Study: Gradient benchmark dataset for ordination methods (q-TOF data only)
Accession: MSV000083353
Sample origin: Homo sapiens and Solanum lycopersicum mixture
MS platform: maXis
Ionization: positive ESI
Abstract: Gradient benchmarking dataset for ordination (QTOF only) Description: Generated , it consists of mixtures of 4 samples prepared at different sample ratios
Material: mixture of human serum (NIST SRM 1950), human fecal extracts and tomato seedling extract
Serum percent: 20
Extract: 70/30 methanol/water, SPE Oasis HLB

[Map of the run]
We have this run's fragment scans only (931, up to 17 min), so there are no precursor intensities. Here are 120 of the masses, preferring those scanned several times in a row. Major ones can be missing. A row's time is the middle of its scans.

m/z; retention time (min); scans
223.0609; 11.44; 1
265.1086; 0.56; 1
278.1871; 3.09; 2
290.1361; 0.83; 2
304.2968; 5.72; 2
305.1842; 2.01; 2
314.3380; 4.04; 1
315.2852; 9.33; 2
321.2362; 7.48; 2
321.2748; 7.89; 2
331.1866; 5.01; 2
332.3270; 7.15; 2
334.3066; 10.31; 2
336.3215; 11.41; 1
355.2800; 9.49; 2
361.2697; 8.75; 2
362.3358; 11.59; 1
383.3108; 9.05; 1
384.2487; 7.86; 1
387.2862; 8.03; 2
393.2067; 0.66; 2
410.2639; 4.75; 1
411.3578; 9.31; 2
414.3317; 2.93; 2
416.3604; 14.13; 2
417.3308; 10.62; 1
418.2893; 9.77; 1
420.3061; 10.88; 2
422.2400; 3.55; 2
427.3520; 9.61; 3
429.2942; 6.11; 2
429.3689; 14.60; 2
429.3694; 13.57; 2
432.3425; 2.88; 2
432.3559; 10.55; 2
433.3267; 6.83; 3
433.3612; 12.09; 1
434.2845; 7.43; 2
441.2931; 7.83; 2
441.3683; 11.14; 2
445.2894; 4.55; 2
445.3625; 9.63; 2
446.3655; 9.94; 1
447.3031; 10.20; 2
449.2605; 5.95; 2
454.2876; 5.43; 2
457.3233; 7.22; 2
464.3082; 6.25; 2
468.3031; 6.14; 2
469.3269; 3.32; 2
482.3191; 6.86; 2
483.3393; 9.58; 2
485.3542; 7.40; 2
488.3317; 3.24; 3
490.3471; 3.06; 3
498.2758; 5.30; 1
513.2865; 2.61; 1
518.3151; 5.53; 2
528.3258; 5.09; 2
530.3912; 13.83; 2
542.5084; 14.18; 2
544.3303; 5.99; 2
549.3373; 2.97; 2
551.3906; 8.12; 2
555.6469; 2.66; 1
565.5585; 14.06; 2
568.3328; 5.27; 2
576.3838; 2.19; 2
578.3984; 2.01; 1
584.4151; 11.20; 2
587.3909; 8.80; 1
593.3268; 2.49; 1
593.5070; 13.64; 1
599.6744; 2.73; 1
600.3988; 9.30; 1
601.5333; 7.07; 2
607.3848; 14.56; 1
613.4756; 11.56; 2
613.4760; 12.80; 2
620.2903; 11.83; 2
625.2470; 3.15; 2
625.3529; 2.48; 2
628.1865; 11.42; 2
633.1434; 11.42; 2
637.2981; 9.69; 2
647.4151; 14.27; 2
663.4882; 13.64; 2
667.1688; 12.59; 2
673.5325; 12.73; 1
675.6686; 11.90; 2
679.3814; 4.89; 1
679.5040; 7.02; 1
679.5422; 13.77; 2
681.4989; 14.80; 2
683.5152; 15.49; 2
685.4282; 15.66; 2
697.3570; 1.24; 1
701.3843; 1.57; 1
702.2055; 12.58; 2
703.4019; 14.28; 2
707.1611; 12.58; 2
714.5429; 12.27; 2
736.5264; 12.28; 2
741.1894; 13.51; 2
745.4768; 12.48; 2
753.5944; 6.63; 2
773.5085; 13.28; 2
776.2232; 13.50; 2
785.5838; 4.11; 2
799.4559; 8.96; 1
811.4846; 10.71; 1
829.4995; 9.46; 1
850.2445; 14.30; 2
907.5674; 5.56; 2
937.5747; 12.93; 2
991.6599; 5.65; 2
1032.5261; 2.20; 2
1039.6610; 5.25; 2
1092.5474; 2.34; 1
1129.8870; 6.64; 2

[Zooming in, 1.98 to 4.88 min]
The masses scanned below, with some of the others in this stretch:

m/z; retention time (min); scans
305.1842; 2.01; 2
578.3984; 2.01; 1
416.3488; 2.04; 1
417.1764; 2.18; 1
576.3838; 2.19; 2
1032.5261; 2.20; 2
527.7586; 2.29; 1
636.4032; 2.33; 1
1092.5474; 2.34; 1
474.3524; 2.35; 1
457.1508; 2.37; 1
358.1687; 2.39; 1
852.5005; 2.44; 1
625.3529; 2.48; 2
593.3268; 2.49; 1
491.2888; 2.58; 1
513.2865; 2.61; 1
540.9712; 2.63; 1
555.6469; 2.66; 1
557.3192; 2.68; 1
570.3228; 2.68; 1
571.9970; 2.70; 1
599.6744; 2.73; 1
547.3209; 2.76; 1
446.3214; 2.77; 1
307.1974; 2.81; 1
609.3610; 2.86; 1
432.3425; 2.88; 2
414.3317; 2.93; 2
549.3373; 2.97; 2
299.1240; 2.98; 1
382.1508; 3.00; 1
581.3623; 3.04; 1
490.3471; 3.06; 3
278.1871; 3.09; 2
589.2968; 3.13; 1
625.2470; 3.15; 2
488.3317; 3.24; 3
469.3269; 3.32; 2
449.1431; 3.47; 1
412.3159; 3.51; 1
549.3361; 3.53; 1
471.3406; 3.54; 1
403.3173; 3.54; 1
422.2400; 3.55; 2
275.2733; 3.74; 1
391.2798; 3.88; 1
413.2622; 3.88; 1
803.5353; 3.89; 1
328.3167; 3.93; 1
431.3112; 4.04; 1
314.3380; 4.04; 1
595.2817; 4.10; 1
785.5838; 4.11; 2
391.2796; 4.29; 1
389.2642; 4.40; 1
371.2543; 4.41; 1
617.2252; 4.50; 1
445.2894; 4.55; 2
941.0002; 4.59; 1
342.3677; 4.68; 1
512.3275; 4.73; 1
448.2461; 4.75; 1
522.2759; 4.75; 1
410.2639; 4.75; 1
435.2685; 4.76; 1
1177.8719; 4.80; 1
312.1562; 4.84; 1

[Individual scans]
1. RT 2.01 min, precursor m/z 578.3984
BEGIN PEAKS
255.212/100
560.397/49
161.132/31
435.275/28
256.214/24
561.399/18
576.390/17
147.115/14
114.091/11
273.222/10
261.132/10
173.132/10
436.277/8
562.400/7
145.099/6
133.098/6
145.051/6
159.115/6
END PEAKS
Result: [M+H]+ of C33H55NO7; a weak lead is CC1CCC2(NC1)OC1CC3C4CCC5CC(OC6OC(CO)C(O)C(O)C6O)CCC5(C)C4CCC3(C)C1C2C or something close to it.
Ranked candidates for C33H55NO7 [M+H]+: CC1CCC2(NC1)OC1CC3C4CCC5CC(OC6OC(CO)C(O)C(O)C6O)CCC5(C)C4CCC3(C)C1C2C (0.40); none of these (0.60)
Assigned peaks: 560.397 = C33H54NO6+ loss of H2O; 435.275 = C25H39O6+; 273.222 = C19H29O+; 261.132 = C12H21O6+; 255.212 = C19H27+; 173.132 = C13H17+; 161.132 = C12H17+; 159.115 = C12H15+; 147.115 = C11H15+; 145.099 = C11H13+; 114.091 = C6H12NO+

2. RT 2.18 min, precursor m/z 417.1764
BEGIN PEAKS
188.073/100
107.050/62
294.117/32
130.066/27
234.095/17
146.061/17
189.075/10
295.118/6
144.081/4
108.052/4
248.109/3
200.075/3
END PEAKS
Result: Likely formula C25H24N2O4 ([M+H]+, ion C25H25N2O4+).
Assigned peaks: 146.061 = C9H8NO+; 144.081 = C10H10N+; 130.066 = C9H8N+; 107.050 = C7H7O+

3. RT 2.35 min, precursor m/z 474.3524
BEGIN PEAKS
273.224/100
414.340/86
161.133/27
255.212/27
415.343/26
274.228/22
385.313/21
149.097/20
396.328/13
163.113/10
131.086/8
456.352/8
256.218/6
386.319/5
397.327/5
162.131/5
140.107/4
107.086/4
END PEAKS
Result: Ion formula C29H48NO4+; adduct and structure open.

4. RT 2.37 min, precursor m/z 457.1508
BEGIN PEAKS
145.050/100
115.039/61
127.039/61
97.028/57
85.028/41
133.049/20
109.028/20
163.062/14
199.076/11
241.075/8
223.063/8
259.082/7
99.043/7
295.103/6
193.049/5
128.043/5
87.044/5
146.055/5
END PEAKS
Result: Tentative composition C17H29O14+. A better scan would help confirm this.
Assigned peaks: 295.103 = C11H19O9+; 259.082 = C11H15O7+; 199.076 = C13H11O2+; 193.049 = C10H9O4+; 145.050 = C6H9O4+; 133.049 = C5H9O4+; 127.039 = C6H7O3+; 115.039 = C5H7O3+; 109.028 = C6H5O2+; 99.043 = C5H7O2+; 97.028 = C5H5O2+; 87.044 = C4H7O2+; 85.028 = C4H5O2+

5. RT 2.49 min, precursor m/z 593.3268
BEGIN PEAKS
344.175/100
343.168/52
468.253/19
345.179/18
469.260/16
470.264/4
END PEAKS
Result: Likely formula C33H44N4O6 ([M+H]+, ion C33H45N4O6+).
Ranked candidates for C33H44N4O6 [M+H]+: CCC1=C(C)C(Cc2[nH]c(C=C3N=C(CC4NC(=O)C(C)C4CC)C(C)=C3CCC(=O)O)c(CCC(=O)O)c2C)NC1=O (in silico) (0.16); none of these (0.84)
Assigned peaks: 469.260 = C28H37O6+; 468.253 = C31H34NO3+; 344.175 = C22H22N3O+; 343.168 = C24H23O2+

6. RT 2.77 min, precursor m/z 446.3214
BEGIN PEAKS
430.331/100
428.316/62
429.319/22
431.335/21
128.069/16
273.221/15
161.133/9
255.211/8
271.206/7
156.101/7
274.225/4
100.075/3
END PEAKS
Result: Ion formula C27H44NO4+; adduct and structure open.

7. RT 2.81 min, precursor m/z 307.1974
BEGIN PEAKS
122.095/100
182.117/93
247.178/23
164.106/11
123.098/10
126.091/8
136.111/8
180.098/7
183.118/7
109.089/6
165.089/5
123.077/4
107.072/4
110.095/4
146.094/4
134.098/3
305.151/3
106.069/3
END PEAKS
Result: Tentative composition C17H27N2O3+.
Assigned peaks: 247.178 = C15H23N2O+ loss of C2H4O2; 183.118 = C14H15+; 182.117 = C10H16NO2+; 165.089 = C10H13O2+; 164.106 = C10H14NO+; 136.111 = C9H14N+; 126.091 = C7H12NO+; 123.077 = C3H11N2O3+; 122.095 = C8H12N+

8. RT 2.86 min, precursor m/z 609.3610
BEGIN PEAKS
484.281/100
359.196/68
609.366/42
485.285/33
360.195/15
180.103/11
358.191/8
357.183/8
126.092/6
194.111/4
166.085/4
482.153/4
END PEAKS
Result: Tentative composition C34H49N4O6+.
Assigned peaks: 360.195 = C24H26NO2+; 194.111 = C6H16N3O4+; 180.103 = C10H14NO2+; 166.085 = C9H12NO2+; 126.092 = C7H12NO+

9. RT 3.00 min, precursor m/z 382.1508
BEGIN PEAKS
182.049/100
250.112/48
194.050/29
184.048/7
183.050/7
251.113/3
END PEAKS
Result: Tentatively CSc1nc(NCC=C(C)C)c2ncn(C3OC(CO)C(O)C3O)c2n1 (C16H23N5O4S, [M+H]+). A better scan would help confirm this.
Ranked candidates for C16H23N5O4S [M+H]+: CSc1nc(NCC=C(C)C)c2ncn(C3OC(CO)C(O)C3O)c2n1 (0.59); none of these (0.41)
Assigned peaks: 250.112 = C11H16N5S+; 182.049 = C6H8N5S+

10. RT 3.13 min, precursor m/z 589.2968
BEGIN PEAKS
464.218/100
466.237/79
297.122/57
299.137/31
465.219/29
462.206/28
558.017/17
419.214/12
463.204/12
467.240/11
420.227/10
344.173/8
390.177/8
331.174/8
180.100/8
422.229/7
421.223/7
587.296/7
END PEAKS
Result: Likely formula C33H40N4O6 ([M+H]+, ion C33H41N4O6+). Class: Tetrapyrroles and derivatives.
Assigned peaks: 466.237 = C31H32NO3+; 462.206 = C31H28NO3+; 419.214 = C22H31N2O6+; 390.177 = C23H24N3O3+; 344.173 = C22H22N3O+; 331.174 = C17H23N4O3+; 299.137 = C17H19N2O3+; 297.122 = C17H17N2O3+; 180.100 = C10H14NO2+

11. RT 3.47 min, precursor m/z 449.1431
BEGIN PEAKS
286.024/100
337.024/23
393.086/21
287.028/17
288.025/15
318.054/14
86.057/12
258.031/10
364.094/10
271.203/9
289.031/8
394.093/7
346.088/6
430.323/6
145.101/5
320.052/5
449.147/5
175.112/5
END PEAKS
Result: Likely formula C22H25ClN2O6 ([M+H]+, ion C22H26ClN2O6+). A better scan would help confirm this.
Ranked candidates for C22H25ClN2O6 [M+H]+: CCOC(=O)c1c(COCCNC(C)=O)nc(C)c(C(=O)OC)c1-c1ccccc1Cl (in silico) (0.16); none of these (0.84)
Assigned peaks: 449.147 = C22H26ClN2O6+ (precursor); 393.086 = C18H18ClN2O6+ loss of C4H8; 364.094 = C18H19ClNO5+ loss of C4H7NO; 337.024 = C14H10ClN2O6+; 288.025 = C11H11ClNO6+; 286.024 = C15H9ClNO3+; 258.031 = C14H9ClNO2+; 175.112 = C12H15O+; 145.101 = C11H13+

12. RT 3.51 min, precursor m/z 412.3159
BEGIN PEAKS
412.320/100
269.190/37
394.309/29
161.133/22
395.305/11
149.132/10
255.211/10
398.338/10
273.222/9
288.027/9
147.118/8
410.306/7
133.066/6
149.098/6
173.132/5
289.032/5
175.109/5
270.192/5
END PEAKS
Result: Tentative composition C27H42NO2+.
Assigned peaks: 412.320 = C27H42NO2+ (precursor); 394.309 = C27H40NO+ loss of H2O; 273.222 = C19H29O+; 269.190 = C19H25O+; 255.211 = C19H27+; 175.109 = C12H15O+; 173.132 = C13H17+; 161.133 = C12H17+; 149.132 = C11H17+

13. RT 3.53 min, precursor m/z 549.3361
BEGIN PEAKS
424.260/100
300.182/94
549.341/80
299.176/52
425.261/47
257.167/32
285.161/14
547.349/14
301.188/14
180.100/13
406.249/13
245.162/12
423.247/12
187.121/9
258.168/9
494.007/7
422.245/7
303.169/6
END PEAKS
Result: Tentative composition C32H43N4O4+. What was isolated is the M+2 isotope of that ion.

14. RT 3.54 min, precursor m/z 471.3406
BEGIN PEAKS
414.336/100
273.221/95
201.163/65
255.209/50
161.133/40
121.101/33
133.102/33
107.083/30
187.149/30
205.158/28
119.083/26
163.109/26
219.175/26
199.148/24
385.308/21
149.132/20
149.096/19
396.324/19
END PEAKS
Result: Likely formula C30H46O4 ([M+H]+, ion C30H47O4+).
Ranked candidates: Gypsogenin, CC1(C)CCC2(C(=O)O)CCC3(C)C(=CCC4C5(C)CCC(O)C(C)(C=O)C5CCC43C)C2C1 as [M+H]+ (0.12); Lantic acid, CC1CCC2(C(=O)O)CCC3(C)C(=CCC4C56CCC(O)(OC5)C(C)(C)C6CCC43C)C2C1C as [M+H]+ (0.11); euscaphic acid, CC1CCC2(C(=O)O)CCC3(C)C(=CCC4C5(C)CC(O)C(O)C(C)(C)C5CCC43C)C2C1(C)O as [M+H-H2O]+ (0.08); Lantanolic acid, CC1(C)CCC2(C(=O)O)CCC3(C)C(=CCC4C56CCC(O)(OC5)C(C)(C)C6CCC43C)C2C1 as [M+H]+ (0.05); none of these (0.64)
Assigned peaks: 385.308 = C26H41O2+ loss of C4H6O2; 273.221 = C19H29O+; 255.209 = C19H27+; 219.175 = C15H23O+; 205.158 = C14H21O+; 201.163 = C15H21+; 199.148 = C15H19+; 163.109 = C11H15O+; 161.133 = C12H17+; 149.132 = C11H17+; 149.096 = C10H13O+; 133.102 = C10H13+; 121.101 = C9H13+; 119.083 = C9H11+; 107.083 = C8H11+

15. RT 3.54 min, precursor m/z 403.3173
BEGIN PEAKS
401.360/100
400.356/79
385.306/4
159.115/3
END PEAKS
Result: Tentative composition C26H43O3+. A better scan would help confirm this. Much of the strong signal is not assigned to this ion.

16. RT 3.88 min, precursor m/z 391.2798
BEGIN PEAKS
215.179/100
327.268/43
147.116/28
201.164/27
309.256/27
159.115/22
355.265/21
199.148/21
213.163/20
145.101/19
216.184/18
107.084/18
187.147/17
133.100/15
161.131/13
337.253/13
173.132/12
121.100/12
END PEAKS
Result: Likely formula C24H38O4 ([M+H]+, ion C24H39O4+). Class: Steroids and steroid derivatives.
Assigned peaks: 355.265 = C24H35O2+ loss of 2 H2O; 337.253 = C24H33O+ loss of 3 H2O; 327.268 = C23H35O+ loss of CH2O2 + H2O; 309.256 = C23H33+; 215.179 = C16H23+; 213.163 = C16H21+; 201.164 = C15H21+; 199.148 = C15H19+; 187.147 = C14H19+; 173.132 = C13H17+; 161.131 = C12H17+; 159.115 = C12H15+; 147.116 = C11H15+; 145.101 = C11H13+; 133.100 = C10H13+; 121.100 = C9H13+; 107.084 = C8H11+

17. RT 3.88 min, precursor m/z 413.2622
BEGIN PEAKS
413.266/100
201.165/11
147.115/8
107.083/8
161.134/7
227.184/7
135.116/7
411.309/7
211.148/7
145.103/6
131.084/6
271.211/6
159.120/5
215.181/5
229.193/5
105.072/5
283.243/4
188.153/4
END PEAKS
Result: Elutes with scan 16, and the two masses fit one molecule, C24H38O4, as [M+H]+ there and [M+Na]+ here. So this ion is probably C24H38NaO4+.
Ranked candidates for C24H38O4 [M+Na]+: Apocholic acid, CC(CCC(=O)O)C1CCC2=C3CCC4CC(O)CCC4(C)C3CC(O)C21C (0.26); none of these (0.74)
Assigned peaks: 413.266 = C24H38NaO4+ (precursor); 283.243 = C21H31+; 215.181 = C16H23+; 211.148 = C16H19+; 201.165 = C15H21+; 135.116 = C10H15+

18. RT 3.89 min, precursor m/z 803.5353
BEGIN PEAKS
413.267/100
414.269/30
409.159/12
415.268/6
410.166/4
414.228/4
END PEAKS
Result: Elutes with scan 16, and together they fit one molecule, C24H38O4, as [M+H]+ there and [2M+Na]+ here. [2M+Na]+ of C24H38O4; a weak lead is 12-Ketolithocholic acid, CC(CCC(=O)O)C1CCC2C3CCC4CC(O)CCC4(C)C3CC(=O)C12C or something close to it. Another ion of the same compound would help confirm this.

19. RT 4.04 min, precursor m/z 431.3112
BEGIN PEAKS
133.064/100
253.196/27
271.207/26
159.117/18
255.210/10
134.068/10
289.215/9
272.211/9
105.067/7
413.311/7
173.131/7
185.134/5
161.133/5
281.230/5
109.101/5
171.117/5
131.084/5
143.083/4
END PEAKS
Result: Tentative composition C27H43O4+.
Assigned peaks: 289.215 = C19H29O2+; 271.207 = C19H27O+; 255.210 = C19H27+; 253.196 = C19H25+; 173.131 = C13H17+; 171.117 = C13H15+; 161.133 = C12H17+; 159.117 = C12H15+; 133.064 = C9H9O+; 131.084 = C10H11+; 109.101 = C8H13+

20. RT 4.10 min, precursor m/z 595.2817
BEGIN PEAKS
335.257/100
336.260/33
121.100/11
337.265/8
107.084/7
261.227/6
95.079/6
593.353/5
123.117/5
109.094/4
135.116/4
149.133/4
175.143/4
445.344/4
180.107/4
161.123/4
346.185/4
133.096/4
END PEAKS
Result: Tentatively the lipid LPI 18:3 (C27H47O12P, [M+H]+). Another ion of the same compound would help confirm this.
Assigned peaks: 335.257 = C21H35O3+; 149.133 = C11H17+; 135.116 = C10H15+; 123.117 = C9H15+; 121.100 = C9H13+; 107.084 = C8H11+

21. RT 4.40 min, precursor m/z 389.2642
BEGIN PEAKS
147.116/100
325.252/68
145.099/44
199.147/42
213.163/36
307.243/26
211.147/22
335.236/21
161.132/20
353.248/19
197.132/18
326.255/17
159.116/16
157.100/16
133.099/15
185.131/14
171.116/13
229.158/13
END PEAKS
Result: [M+H]+ of C24H36O4; a weak lead is 3,12-Diketocholanic acid, CC(CCC(=O)O)C1CCC2C3CCC4CC(=O)CCC4(C)C3CC(=O)C12C or something close to it.
Ranked candidates for C24H36O4 [M+H]+: 3,12-Diketocholanic acid, CC(CCC(=O)O)C1CCC2C3CCC4CC(=O)CCC4(C)C3CC(=O)C12C (0.40); 7,12-Dioxo-5beta-cholan-24-oic acid, CC(CCC(=O)O)C1CCC2C3C(=O)CC4CCCCC4(C)C3CC(=O)C12C (0.03); none of these (0.57)
Assigned peaks: 353.248 = C24H33O2+ loss of 2 H2O; 335.236 = C24H31O+ loss of 3 H2O; 325.252 = C23H33O+ loss of CH2O2 + H2O; 307.243 = C23H31+; 229.158 = C16H21O+; 213.163 = C16H21+; 211.147 = C16H19+; 199.147 = C15H19+; 197.132 = C15H17+; 185.131 = C14H17+; 171.116 = C13H15+; 161.132 = C12H17+; 159.116 = C12H15+; 157.100 = C12H13+; 147.116 = C11H15+; 145.099 = C11H13+; 133.099 = C10H13+

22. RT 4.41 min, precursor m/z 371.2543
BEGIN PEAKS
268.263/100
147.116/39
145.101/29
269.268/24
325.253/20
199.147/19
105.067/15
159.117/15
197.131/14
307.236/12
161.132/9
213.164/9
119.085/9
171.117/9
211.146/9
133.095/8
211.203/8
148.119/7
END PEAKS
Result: Elutes with scan 21, and together they fit one molecule, C24H36O4, as [M+H]+ there and [M+H-H2O]+ here. The ion is then C24H35O3+.

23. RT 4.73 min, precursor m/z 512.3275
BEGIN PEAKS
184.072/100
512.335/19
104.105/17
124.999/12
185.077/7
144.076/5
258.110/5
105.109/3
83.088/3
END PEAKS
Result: Tentatively the lipid LPC 16:0;O (C24H50NO8P, [M+H]+).
Assigned peaks: 512.335 = C24H51NO8P+ (precursor); 184.072 = C5H15NO4P+; 124.999 = C2H6O4P+; 104.105 = C5H14NO+

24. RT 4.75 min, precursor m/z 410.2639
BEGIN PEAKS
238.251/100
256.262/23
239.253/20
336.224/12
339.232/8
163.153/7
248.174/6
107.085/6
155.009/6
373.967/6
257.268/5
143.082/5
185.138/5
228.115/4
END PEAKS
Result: Tentatively the lipid LPE O-14:1 (C19H40NO6P, [M+H]+). A better scan would help confirm this.
Assigned peaks: 336.224 = C16H35NO4P+ loss of C3H6O2; 256.262 = C16H34NO+; 238.251 = C16H32N+; 155.009 = C3H8O5P+; 107.085 = C8H11+

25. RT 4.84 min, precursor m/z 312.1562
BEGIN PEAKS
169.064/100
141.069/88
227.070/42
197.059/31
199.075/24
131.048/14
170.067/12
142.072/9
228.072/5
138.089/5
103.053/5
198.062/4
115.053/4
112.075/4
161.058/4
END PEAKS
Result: Tentative composition C19H22NO3+. A better scan would help confirm this.
Assigned peaks: 227.070 = C14H11O3+ loss of C5H11N; 199.075 = C13H11O2+; 197.059 = C13H9O2+; 169.064 = C12H9O+; 161.058 = C10H9O2+; 141.069 = C11H9+; 138.089 = C8H12NO+; 131.048 = C9H7O+; 115.053 = C9H7+; 112.075 = C6H10NO+; 103.053 = C8H7+

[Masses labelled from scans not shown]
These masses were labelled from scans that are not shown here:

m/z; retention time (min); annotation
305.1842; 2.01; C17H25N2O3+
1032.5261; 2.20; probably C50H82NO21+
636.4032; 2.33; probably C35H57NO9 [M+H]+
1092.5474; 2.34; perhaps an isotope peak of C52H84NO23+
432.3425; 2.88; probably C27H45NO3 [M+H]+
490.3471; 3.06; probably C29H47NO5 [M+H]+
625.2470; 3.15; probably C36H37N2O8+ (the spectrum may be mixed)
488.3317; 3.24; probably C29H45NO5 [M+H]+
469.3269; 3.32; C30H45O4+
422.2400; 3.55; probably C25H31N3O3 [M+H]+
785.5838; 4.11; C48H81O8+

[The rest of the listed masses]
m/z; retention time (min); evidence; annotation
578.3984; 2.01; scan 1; tentatively CC1CCC2(NC1)OC1CC3C4CCC5CC(OC6OC(CO)C(O)C(O)C6O)CCC5(C)C4CCC3(C)C1C2C or an isomer, C33H55NO7 [M+H]+
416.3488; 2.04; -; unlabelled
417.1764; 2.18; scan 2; probably C25H24N2O4 [M+H]+
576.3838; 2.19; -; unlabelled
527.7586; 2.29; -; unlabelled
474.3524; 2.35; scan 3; probably C29H48NO4+
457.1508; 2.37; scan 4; tentatively C17H29O14+
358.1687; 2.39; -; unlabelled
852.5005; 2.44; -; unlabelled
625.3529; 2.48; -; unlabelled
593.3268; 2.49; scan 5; probably C33H44N4O6 [M+H]+
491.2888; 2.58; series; probably an ethoxylated polymer, one of a series with steps of C2H4O
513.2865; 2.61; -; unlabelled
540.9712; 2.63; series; probably an ethoxylated polymer, one of a series with steps of C2H4O
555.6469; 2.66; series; probably an ethoxylated polymer, one of a series with steps of C2H4O
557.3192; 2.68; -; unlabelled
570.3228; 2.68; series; probably an ethoxylated polymer, one of a series with steps of C2H4O
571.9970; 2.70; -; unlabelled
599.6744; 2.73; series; probably an ethoxylated polymer, one of a series with steps of C2H4O
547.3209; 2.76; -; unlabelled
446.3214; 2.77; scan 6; probably C27H44NO4+
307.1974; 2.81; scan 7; tentatively C17H27N2O3+
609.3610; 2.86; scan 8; tentatively C34H49N4O6+
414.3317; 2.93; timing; probably [M+H-H2O]+ of the molecule that gives 432.3425 (C27H45NO3)
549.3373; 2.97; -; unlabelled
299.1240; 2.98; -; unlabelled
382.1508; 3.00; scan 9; tentatively CSc1nc(NCC=C(C)C)c2ncn(C3OC(CO)C(O)C3O)c2n1, C16H23N5O4S [M+H]+
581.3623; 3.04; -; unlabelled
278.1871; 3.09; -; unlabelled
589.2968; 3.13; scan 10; probably C33H40N4O6 [M+H]+
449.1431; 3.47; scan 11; probably C22H25ClN2O6 [M+H]+
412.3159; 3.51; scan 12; tentatively C27H42NO2+
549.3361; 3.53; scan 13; perhaps an isotope peak of C32H43N4O4+
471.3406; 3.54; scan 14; probably C30H46O4 [M+H]+
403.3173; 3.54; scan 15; tentatively C26H43O3+ (the spectrum may be mixed)
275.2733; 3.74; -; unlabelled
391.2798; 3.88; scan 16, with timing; probably [M+H]+ of the molecule that gives 803.5353 (tentatively 12-Ketolithocholic acid or an isomer)
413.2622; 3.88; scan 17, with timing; probably [M+Na]+ of the molecule that gives 803.5353 (tentatively 12-Ketolithocholic acid or an isomer)
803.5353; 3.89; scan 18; tentatively 12-Ketolithocholic acid or an isomer, C24H38O4 [2M+Na]+
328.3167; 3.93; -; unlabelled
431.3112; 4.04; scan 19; tentatively C27H43O4+
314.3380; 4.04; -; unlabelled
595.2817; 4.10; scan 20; tentatively LPI 18:3, C27H47O12P [M+H]+
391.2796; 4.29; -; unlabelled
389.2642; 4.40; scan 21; tentatively 3,12-Diketocholanic acid or an isomer, C24H36O4 [M+H]+
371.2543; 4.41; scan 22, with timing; probably [M+H-H2O]+ of the molecule that gives 389.2642 (tentatively 3,12-Diketocholanic acid or an isomer)
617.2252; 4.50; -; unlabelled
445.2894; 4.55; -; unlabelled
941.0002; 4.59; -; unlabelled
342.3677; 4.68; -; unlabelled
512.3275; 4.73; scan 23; tentatively LPC 16:0;O, C24H50NO8P [M+H]+
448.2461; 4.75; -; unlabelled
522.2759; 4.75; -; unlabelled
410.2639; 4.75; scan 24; tentatively LPE O-14:1, C19H40NO6P [M+H]+
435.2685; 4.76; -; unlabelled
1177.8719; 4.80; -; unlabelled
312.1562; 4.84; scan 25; tentatively C19H22NO3+

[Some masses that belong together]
- At 2.88 min, 2 masses probably come from one molecule, C27H45NO3: 432.3425 [M+H]+ and 414.3317 [M+H-H2O]+.
- At 3.89 min, 3 masses probably come from one molecule, tentatively 12-Ketolithocholic acid or an isomer (C24H38O4): 803.5353 [2M+Na]+, 391.2798 [M+H]+ and 413.2622 [M+Na]+.
- At 4.40 min, 2 masses probably come from one molecule, tentatively 3,12-Diketocholanic acid or an isomer (C24H36O4): 389.2642 [M+H]+ and 371.2543 [M+H-H2O]+.